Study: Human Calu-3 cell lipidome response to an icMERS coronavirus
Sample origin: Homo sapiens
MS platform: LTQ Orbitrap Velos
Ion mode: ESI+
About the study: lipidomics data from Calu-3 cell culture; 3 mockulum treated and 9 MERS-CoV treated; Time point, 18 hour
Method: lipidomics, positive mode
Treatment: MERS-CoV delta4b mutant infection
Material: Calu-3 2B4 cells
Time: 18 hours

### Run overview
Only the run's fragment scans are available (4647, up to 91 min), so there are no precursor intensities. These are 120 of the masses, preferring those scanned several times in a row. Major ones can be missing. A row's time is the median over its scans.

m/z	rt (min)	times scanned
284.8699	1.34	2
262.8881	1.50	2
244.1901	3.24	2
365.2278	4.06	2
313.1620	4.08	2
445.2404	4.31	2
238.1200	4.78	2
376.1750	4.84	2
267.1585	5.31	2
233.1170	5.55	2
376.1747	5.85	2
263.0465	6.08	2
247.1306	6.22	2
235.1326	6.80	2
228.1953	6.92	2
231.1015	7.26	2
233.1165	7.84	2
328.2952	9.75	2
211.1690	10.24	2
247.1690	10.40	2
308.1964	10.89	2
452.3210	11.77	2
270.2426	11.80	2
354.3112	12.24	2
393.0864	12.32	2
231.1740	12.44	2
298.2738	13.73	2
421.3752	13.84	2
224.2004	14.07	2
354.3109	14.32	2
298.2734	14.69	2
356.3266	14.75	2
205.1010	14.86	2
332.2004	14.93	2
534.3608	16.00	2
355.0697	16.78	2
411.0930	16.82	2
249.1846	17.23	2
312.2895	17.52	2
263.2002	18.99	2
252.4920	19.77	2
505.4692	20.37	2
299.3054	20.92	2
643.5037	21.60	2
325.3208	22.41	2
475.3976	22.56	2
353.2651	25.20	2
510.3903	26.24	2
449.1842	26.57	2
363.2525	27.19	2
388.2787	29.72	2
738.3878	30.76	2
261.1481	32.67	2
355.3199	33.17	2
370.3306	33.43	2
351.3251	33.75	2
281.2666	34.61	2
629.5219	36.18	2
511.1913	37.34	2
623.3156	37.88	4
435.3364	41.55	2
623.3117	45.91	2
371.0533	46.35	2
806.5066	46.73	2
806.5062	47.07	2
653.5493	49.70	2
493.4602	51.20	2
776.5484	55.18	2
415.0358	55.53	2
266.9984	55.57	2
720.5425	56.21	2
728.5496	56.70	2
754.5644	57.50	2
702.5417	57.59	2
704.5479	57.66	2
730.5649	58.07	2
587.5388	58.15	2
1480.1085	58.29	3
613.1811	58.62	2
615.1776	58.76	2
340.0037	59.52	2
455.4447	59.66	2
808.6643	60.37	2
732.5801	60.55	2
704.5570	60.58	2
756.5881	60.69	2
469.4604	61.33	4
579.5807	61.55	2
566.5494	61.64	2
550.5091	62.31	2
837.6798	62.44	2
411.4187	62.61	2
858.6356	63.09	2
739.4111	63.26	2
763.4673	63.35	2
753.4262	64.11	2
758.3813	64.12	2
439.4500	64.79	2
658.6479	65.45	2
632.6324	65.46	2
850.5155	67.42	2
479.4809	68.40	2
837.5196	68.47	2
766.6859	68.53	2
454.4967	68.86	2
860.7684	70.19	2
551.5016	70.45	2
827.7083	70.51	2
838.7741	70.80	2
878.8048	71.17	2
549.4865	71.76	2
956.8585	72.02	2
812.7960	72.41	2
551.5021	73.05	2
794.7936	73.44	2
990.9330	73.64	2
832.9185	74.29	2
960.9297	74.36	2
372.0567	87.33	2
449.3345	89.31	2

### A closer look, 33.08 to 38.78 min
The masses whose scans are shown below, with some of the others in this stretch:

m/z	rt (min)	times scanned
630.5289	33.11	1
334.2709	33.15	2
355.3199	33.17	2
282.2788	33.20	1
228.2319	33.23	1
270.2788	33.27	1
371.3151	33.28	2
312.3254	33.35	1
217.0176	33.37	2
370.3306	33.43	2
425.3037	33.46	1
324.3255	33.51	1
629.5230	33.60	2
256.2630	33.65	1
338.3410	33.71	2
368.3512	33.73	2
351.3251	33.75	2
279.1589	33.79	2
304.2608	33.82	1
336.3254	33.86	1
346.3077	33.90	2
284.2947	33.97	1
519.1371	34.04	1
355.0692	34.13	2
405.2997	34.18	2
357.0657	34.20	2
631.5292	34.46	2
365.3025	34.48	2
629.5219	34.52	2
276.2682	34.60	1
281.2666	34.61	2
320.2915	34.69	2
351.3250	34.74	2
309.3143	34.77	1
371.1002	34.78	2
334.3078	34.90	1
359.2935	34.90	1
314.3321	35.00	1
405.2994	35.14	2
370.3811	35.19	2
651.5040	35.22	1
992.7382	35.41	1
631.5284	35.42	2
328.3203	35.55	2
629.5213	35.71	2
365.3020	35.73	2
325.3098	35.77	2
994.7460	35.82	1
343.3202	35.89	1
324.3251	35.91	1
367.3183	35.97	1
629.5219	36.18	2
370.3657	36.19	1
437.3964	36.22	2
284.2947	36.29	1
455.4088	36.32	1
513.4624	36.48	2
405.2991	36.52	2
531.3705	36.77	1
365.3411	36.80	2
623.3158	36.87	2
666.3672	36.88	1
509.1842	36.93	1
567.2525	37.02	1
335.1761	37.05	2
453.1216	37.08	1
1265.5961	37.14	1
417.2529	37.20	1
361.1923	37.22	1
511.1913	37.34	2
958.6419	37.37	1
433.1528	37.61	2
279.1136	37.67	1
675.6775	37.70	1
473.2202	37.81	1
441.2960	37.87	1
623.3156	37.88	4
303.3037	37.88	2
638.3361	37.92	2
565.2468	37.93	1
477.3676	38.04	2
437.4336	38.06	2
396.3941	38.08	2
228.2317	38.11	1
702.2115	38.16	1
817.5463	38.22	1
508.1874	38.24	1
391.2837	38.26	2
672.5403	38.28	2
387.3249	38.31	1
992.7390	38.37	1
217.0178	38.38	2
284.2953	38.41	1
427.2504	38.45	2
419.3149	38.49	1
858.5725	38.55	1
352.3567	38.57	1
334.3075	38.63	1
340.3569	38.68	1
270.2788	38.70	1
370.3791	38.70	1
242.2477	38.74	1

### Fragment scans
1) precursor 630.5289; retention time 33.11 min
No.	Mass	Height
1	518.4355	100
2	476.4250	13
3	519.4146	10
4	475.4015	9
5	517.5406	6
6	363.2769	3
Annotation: Likely inorganic or metal-containing ion. A better scan would help confirm this. (p = 0.78)

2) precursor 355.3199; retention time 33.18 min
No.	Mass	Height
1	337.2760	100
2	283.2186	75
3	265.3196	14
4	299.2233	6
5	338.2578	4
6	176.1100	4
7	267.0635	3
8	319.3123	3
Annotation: The ion is C22H43O3+. A better scan would help confirm this. Much of the strong signal is not assigned to this ion.

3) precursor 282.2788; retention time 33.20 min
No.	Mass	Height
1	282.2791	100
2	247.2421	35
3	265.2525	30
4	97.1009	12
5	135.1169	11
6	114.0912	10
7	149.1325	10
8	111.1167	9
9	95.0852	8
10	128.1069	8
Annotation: Tentatively the lipid FA 18:1 amide (C18H35NO, [M+H]+). (p = 0.61).
Fragment ions: 95.0852 C7H11+ (loss of C11H25NO); 97.1009 C7H13+ (loss of C11H23NO); 111.1167 C8H15+ (loss of C10H21NO); 114.0912 C6H12NO+ (loss of C12H24); 128.1069 C7H14NO+ (loss of C11H22); 135.1169 C10H15+; 149.1325 C11H17+; 247.2421 C18H31+ (loss of H2O + NH3); 265.2525 C18H33O+ (loss of NH3); 282.2791 C18H36NO+ (precursor)

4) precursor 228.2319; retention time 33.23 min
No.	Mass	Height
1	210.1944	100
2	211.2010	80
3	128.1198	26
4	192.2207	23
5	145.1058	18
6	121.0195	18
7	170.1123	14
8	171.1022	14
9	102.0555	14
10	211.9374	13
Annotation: Best ion formula, uncertain: C14H30NO+. Much of the strong signal is not assigned to this ion.

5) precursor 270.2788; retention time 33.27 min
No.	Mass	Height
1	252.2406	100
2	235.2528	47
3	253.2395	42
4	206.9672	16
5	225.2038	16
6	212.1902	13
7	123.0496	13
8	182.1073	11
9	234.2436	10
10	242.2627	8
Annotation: Best ion formula, uncertain: C17H36NO+. A better scan would help confirm this. Much of the strong signal is not assigned to this ion.

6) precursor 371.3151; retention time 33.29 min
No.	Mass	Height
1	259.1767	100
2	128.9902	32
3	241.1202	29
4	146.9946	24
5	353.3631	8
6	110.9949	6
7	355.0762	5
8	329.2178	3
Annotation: The ion is C22H43O4+. A better scan would help confirm this. Much of the strong signal is not assigned to this ion.

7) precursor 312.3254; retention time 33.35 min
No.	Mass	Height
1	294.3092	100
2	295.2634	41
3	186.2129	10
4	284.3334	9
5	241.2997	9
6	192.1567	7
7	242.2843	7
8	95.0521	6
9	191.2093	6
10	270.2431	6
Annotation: Best ion formula, uncertain: C20H42NO+. Much of the strong signal is not assigned to this ion.

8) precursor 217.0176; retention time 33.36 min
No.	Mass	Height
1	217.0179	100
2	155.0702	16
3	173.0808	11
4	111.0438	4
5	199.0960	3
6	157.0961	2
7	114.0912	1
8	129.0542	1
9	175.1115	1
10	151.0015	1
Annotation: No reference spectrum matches. Formula: undetermined. By mass alone: 129.0542 C6H9O3+, 111.0438 C6H7O2+.

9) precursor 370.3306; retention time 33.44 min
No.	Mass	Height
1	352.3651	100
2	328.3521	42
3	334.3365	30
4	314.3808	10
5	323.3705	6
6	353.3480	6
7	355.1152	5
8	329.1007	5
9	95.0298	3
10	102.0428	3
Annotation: The ion is C22H44NO3+. A better scan would help confirm this. Much of the strong signal is not assigned to this ion.

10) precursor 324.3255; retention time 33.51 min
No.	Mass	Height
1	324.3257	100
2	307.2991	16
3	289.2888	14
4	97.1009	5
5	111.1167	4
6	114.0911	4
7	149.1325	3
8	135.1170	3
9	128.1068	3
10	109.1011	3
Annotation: Probably FA 21:1 amide, C21H41NO, as [M+H]+. (p = 0.71).
Fragment ions: 97.1009 C7H13+; 109.1011 C8H13+; 111.1167 C8H15+; 114.0911 C6H12NO+; 128.1068 C7H14NO+ (loss of C14H28); 135.1170 C10H15+; 149.1325 C11H17+; 289.2888 C21H37+ (loss of H2O + NH3); 307.2991 C21H39O+ (loss of NH3); 324.3257 C21H42NO+ (precursor)

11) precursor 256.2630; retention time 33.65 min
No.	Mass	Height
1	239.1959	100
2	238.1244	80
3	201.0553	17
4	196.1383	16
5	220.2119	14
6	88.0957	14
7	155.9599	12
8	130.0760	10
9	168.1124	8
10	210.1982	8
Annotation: Best ion formula, uncertain: C16H34NO+. May be an in-source fragment. Much of the strong signal is not assigned to this ion.

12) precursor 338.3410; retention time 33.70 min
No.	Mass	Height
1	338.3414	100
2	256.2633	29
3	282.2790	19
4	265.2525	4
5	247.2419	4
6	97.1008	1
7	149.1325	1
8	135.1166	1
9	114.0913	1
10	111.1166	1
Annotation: C22H44NO+; most likely C22H43NO as [M+H]+. No structure assigned. (p = 0.98).
Fragment ions: 97.1008 C7H13+; 149.1325 C11H17+; 256.2633 C16H34NO+ (loss of C6H10); 265.2525 C18H33O+ (loss of C4H11N); 282.2790 C18H36NO+ (loss of C4H8); 338.3414 C22H44NO+ (precursor)

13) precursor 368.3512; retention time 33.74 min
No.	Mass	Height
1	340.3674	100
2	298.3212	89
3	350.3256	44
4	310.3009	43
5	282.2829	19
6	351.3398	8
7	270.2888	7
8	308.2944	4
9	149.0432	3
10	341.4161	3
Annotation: The ion is C23H46NO2+. A better scan would help confirm this. Much of the strong signal is not assigned to this ion.

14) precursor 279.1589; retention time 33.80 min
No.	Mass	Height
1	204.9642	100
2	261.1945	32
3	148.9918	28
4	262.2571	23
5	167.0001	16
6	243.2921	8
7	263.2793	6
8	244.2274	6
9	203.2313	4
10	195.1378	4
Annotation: The ion is C16H23O4+. A better scan would help confirm this. Much of the strong signal is not assigned to this ion.

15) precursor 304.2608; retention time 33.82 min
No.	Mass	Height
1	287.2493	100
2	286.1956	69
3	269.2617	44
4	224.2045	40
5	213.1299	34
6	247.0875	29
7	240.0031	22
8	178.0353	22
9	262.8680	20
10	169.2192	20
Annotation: The ion is C18H35NNaO+. This ion alone may not settle the call. Much of the strong signal is not assigned to this ion.

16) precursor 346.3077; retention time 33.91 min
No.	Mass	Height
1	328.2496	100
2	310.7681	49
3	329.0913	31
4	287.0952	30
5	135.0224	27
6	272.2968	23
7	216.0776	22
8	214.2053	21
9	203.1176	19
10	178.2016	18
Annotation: The ion is C21H41NNaO+. This ion alone may not settle the call. Much of the strong signal is not assigned to this ion.

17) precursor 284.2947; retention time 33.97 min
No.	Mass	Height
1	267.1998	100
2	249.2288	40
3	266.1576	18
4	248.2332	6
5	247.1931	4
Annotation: Best ion formula, uncertain: C18H38NO+. Much of the strong signal is not assigned to this ion.

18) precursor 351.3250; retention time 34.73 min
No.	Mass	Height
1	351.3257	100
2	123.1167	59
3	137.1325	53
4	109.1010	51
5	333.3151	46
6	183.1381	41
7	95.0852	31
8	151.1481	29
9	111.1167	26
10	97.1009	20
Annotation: The ion is C23H43O2+. (p = 0.98).
Fragment ions: 95.0852 C7H11+; 97.1009 C7H13+; 109.1010 C8H13+; 111.1167 C8H15+; 123.1167 C9H15+; 137.1325 C10H17+; 151.1481 C11H19+; 183.1381 C11H19O2+ (loss of C12H24); 333.3151 C23H41O+ (loss of H2O); 351.3257 C23H43O2+ (precursor)

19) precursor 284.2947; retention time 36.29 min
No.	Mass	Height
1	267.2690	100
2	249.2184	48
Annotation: The ion is C18H38NO+. (p = 0.94).
Fragment ions: 267.2690 C18H35O+ (loss of NH3)

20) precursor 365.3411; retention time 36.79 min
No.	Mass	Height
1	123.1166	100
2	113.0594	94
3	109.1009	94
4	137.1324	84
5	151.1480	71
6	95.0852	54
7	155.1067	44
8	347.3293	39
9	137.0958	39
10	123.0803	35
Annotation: The ion is C24H45O2+. (p = 0.96).
Fragment ions: 95.0852 C7H11+; 109.1009 C8H13+; 113.0594 C6H9O2+; 123.0803 C8H11O+; 123.1166 C9H15+; 137.0958 C9H13O+; 137.1324 C10H17+; 151.1480 C11H19+; 155.1067 C9H15O2+; 347.3293 C24H43O+ (loss of H2O)

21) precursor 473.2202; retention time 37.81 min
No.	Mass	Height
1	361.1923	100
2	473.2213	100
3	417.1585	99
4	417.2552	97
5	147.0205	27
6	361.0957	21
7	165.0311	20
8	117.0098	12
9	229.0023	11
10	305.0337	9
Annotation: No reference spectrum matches. Formula: undetermined. Precursor loses C4H8 to 417.1585.

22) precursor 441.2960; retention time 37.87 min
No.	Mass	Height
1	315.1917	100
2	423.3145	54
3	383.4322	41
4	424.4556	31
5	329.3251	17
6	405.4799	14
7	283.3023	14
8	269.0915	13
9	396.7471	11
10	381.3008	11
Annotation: Best ion formula, uncertain: C26H42NaO4+. This ion alone may not settle the call.

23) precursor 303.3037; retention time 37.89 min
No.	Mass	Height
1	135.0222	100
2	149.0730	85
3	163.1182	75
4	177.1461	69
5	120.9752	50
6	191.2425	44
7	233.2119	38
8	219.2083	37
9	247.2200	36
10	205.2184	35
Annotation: The ion is C22H39+. A better scan would help confirm this. Much of the strong signal is not assigned to this ion.

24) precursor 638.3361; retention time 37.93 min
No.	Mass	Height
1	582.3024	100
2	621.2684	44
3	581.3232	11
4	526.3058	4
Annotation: Best ion formula, uncertain: C33H54NO7P2+. This ion alone may not settle the call. Much of the strong signal is not assigned to this ion.

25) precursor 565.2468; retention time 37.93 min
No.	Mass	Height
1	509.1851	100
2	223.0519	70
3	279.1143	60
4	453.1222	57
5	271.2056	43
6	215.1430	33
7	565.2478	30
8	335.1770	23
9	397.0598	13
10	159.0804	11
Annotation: Best ion formula, uncertain: C29H43O7P2+. (p = 0.58).
Fragment ions: 159.0804 C11H11O+; 215.1430 C15H19O+; 223.0519 C11H12O3P+; 271.2056 C19H27O+; 279.1143 C15H20O3P+; 335.1770 C19H28O3P+; 397.0598 C17H19O7P2+ (loss of C12H24); 453.1222 C21H27O7P2+ (loss of C8H16); 509.1851 C25H35O7P2+ (loss of C4H8); 565.2478 C29H43O7P2+ (precursor)

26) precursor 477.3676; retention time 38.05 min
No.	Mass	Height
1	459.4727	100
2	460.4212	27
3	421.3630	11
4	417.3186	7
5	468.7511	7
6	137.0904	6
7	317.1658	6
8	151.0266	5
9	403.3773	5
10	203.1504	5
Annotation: Best ion formula, uncertain: C28H49N2O4+. A better scan would help confirm this. Much of the strong signal is not assigned to this ion.

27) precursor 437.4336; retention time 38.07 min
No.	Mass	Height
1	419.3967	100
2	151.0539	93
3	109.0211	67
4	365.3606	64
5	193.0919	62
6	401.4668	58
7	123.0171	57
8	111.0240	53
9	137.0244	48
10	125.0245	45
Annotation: The ion is C29H57O2+. A better scan would help confirm this. Much of the strong signal is not assigned to this ion.

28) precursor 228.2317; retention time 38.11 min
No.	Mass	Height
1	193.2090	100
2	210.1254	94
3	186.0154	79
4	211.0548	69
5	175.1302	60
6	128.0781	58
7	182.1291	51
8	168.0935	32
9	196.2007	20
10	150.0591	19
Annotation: Best ion formula, uncertain: C14H30NO+. A better scan would help confirm this. Much of the strong signal is not assigned to this ion.

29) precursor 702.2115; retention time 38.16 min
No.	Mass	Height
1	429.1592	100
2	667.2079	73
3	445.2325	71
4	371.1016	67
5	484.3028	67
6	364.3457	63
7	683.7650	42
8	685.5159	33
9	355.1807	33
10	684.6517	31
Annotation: Likely siloxane background ion. A better scan would help confirm this. (p = 0.90)

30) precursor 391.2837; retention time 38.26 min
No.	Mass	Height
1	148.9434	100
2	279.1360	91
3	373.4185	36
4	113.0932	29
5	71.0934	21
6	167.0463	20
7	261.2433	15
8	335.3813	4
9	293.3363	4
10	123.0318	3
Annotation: Best ion formula, uncertain: C24H39O4+. Much of the strong signal is not assigned to this ion.

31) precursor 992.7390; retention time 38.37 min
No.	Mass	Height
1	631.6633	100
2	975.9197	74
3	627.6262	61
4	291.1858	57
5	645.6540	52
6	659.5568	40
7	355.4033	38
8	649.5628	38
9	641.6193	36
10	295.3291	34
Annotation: Best ion formula, uncertain: C57H102NO12+. A better scan would help confirm this.

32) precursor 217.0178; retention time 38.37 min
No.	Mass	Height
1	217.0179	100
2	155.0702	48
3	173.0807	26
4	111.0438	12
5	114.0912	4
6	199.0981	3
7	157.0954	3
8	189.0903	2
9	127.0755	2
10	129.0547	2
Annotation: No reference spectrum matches. Formula: undetermined. By mass alone: 111.0438 C6H7O2+.

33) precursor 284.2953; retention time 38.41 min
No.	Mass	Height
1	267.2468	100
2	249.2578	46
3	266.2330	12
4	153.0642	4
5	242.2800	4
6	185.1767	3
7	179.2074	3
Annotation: Best ion formula, uncertain: C18H38NO+. A better scan would help confirm this. Much of the strong signal is not assigned to this ion.

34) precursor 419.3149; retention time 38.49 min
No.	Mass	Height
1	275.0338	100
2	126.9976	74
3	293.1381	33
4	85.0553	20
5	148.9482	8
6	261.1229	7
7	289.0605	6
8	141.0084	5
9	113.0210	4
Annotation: Best ion formula, uncertain: C26H43O4+. A better scan would help confirm this. Much of the strong signal is not assigned to this ion.

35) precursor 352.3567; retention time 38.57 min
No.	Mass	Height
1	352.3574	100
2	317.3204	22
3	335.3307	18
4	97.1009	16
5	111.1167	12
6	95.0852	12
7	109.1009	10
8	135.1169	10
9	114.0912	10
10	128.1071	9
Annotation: C23H46NO+; most likely C23H45NO as [M+H]+. No structure assigned. (p = 0.97).
Fragment ions: 95.0852 C7H11+; 97.1009 C7H13+; 109.1009 C8H13+; 111.1167 C8H15+; 114.0912 C6H12NO+; 128.1071 C7H14NO+; 135.1169 C10H15+; 317.3204 C23H41+ (loss of H2O + NH3); 335.3307 C23H43O+ (loss of NH3); 352.3574 C23H46NO+ (precursor)

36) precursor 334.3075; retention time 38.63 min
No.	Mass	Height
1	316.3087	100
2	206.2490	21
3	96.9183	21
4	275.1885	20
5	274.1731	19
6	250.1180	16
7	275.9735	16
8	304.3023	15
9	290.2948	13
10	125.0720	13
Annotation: Best ion formula, uncertain: C20H41NNaO+. This ion alone may not settle the call. Much of the strong signal is not assigned to this ion.

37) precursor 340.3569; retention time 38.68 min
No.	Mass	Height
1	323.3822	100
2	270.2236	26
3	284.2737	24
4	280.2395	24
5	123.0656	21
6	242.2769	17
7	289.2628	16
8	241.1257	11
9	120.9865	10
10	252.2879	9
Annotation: Best ion formula, uncertain: C22H46NO+. A better scan would help confirm this. Much of the strong signal is not assigned to this ion.

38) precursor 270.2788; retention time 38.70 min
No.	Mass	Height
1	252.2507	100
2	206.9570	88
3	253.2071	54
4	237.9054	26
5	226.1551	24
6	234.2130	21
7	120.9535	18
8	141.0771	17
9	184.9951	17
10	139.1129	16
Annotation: Best ion formula, uncertain: C17H36NO+. Much of the strong signal is not assigned to this ion.

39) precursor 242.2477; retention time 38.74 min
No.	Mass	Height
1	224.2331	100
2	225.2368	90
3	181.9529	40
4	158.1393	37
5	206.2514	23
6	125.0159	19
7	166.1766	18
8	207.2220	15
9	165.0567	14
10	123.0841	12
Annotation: Best ion formula, uncertain: C15H32NO+. A better scan would help confirm this. Much of the strong signal is not assigned to this ion.

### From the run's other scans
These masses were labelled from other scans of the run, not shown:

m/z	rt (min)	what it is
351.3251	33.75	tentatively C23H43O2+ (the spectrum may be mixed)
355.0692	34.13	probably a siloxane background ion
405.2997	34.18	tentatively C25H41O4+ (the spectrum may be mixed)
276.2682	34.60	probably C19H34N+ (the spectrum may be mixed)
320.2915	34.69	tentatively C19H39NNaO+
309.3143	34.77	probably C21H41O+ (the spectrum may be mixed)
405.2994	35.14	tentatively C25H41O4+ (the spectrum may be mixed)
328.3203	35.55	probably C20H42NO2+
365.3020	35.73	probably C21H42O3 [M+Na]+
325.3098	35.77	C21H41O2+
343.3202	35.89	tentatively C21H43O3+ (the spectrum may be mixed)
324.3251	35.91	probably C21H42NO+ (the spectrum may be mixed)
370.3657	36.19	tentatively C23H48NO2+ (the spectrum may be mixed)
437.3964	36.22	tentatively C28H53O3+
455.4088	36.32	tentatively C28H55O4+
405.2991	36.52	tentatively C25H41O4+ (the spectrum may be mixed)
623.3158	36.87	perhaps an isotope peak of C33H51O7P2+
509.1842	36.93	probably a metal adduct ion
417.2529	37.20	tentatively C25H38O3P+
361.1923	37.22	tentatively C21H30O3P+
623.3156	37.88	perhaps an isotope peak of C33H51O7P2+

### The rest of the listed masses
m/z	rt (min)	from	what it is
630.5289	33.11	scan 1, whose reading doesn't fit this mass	unknown
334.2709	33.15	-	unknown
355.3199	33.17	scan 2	probably C22H43O3+ (the spectrum may be mixed)
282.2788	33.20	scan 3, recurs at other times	tentatively FA 18:1 amide, C18H35NO [M+H]+, usually a lab contaminant (perhaps background, or a peak's tail)
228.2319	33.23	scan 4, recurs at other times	tentatively C14H30NO+ (the spectrum may be mixed) (perhaps background, or a peak's tail)
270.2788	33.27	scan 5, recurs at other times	tentatively C17H36NO+ (the spectrum may be mixed) (perhaps background, or a peak's tail)
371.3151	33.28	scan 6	probably C22H43O4+ (the spectrum may be mixed)
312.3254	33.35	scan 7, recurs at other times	tentatively C20H42NO+ (the spectrum may be mixed) (perhaps background, or a peak's tail)
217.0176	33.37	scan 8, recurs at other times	unknown (perhaps background, or a peak's tail)
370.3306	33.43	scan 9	probably C22H44NO3+ (the spectrum may be mixed)
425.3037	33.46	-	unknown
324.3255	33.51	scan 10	likely FA 21:1 amide, C21H41NO [M+H]+, usually a lab contaminant
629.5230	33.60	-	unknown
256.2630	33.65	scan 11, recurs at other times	tentatively C16H34NO+ (the spectrum may be mixed) (perhaps background, or a peak's tail)
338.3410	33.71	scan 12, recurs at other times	probably C22H43NO [M+H]+ (perhaps background, or a peak's tail)
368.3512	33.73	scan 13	probably C23H46NO2+ (the spectrum may be mixed)
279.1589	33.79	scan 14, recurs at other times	probably C16H23O4+ (the spectrum may be mixed) (perhaps background, or a peak's tail)
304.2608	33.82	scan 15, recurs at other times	probably C18H35NNaO+ (the spectrum may be mixed) (perhaps background, or a peak's tail)
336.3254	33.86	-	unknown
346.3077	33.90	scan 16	probably C21H41NNaO+ (the spectrum may be mixed)
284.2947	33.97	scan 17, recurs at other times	tentatively C18H38NO+ (the spectrum may be mixed) (perhaps background, or a peak's tail)
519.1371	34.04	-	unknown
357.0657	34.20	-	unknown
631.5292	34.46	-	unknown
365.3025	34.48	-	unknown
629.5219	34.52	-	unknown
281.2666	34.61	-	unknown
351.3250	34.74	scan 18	C23H43O2+
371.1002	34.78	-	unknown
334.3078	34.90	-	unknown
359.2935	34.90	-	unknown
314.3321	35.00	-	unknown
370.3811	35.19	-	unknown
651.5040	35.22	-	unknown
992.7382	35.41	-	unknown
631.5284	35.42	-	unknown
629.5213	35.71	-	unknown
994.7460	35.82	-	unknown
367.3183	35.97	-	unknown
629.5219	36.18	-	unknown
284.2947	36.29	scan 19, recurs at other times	C18H38NO+ (perhaps background, or a peak's tail)
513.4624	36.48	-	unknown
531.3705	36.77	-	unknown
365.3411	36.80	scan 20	C24H45O2+
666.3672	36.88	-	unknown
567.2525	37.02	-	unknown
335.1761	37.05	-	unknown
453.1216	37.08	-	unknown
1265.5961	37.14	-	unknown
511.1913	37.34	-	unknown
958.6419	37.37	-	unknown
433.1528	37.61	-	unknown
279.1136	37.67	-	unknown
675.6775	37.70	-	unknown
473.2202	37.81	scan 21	unknown
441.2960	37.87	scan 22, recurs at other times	tentatively C26H42NaO4+ (perhaps background, or a peak's tail)
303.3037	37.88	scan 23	probably C22H39+ (the spectrum may be mixed)
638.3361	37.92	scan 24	tentatively C33H54NO7P2+ (the spectrum may be mixed)
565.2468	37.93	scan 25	tentatively C29H43O7P2+
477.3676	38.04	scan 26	tentatively C28H49N2O4+ (the spectrum may be mixed)
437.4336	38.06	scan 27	probably C29H57O2+ (the spectrum may be mixed)
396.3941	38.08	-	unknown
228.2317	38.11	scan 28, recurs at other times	tentatively C14H30NO+ (the spectrum may be mixed) (perhaps background, or a peak's tail)
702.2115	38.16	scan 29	probably a siloxane background ion
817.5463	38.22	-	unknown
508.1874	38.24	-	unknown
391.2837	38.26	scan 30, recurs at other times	tentatively C24H39O4+ (the spectrum may be mixed) (perhaps background, or a peak's tail)
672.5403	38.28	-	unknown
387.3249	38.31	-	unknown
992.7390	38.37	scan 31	tentatively C57H102NO12+
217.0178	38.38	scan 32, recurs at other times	unknown (perhaps background, or a peak's tail)
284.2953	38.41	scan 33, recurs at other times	tentatively C18H38NO+ (the spectrum may be mixed) (perhaps background, or a peak's tail)
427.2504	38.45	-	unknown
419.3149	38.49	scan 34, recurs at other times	tentatively C26H43O4+ (the spectrum may be mixed) (perhaps background, or a peak's tail)
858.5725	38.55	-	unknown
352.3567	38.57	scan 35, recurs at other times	probably C23H45NO [M+H]+ (perhaps background, or a peak's tail)
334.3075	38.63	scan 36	tentatively C20H41NNaO+ (the spectrum may be mixed)
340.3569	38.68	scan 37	tentatively C22H46NO+ (the spectrum may be mixed)
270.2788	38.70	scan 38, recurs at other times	tentatively C17H36NO+ (the spectrum may be mixed) (perhaps background, or a peak's tail)
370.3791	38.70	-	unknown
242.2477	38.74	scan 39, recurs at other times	tentatively C15H32NO+ (the spectrum may be mixed) (perhaps background, or a peak's tail)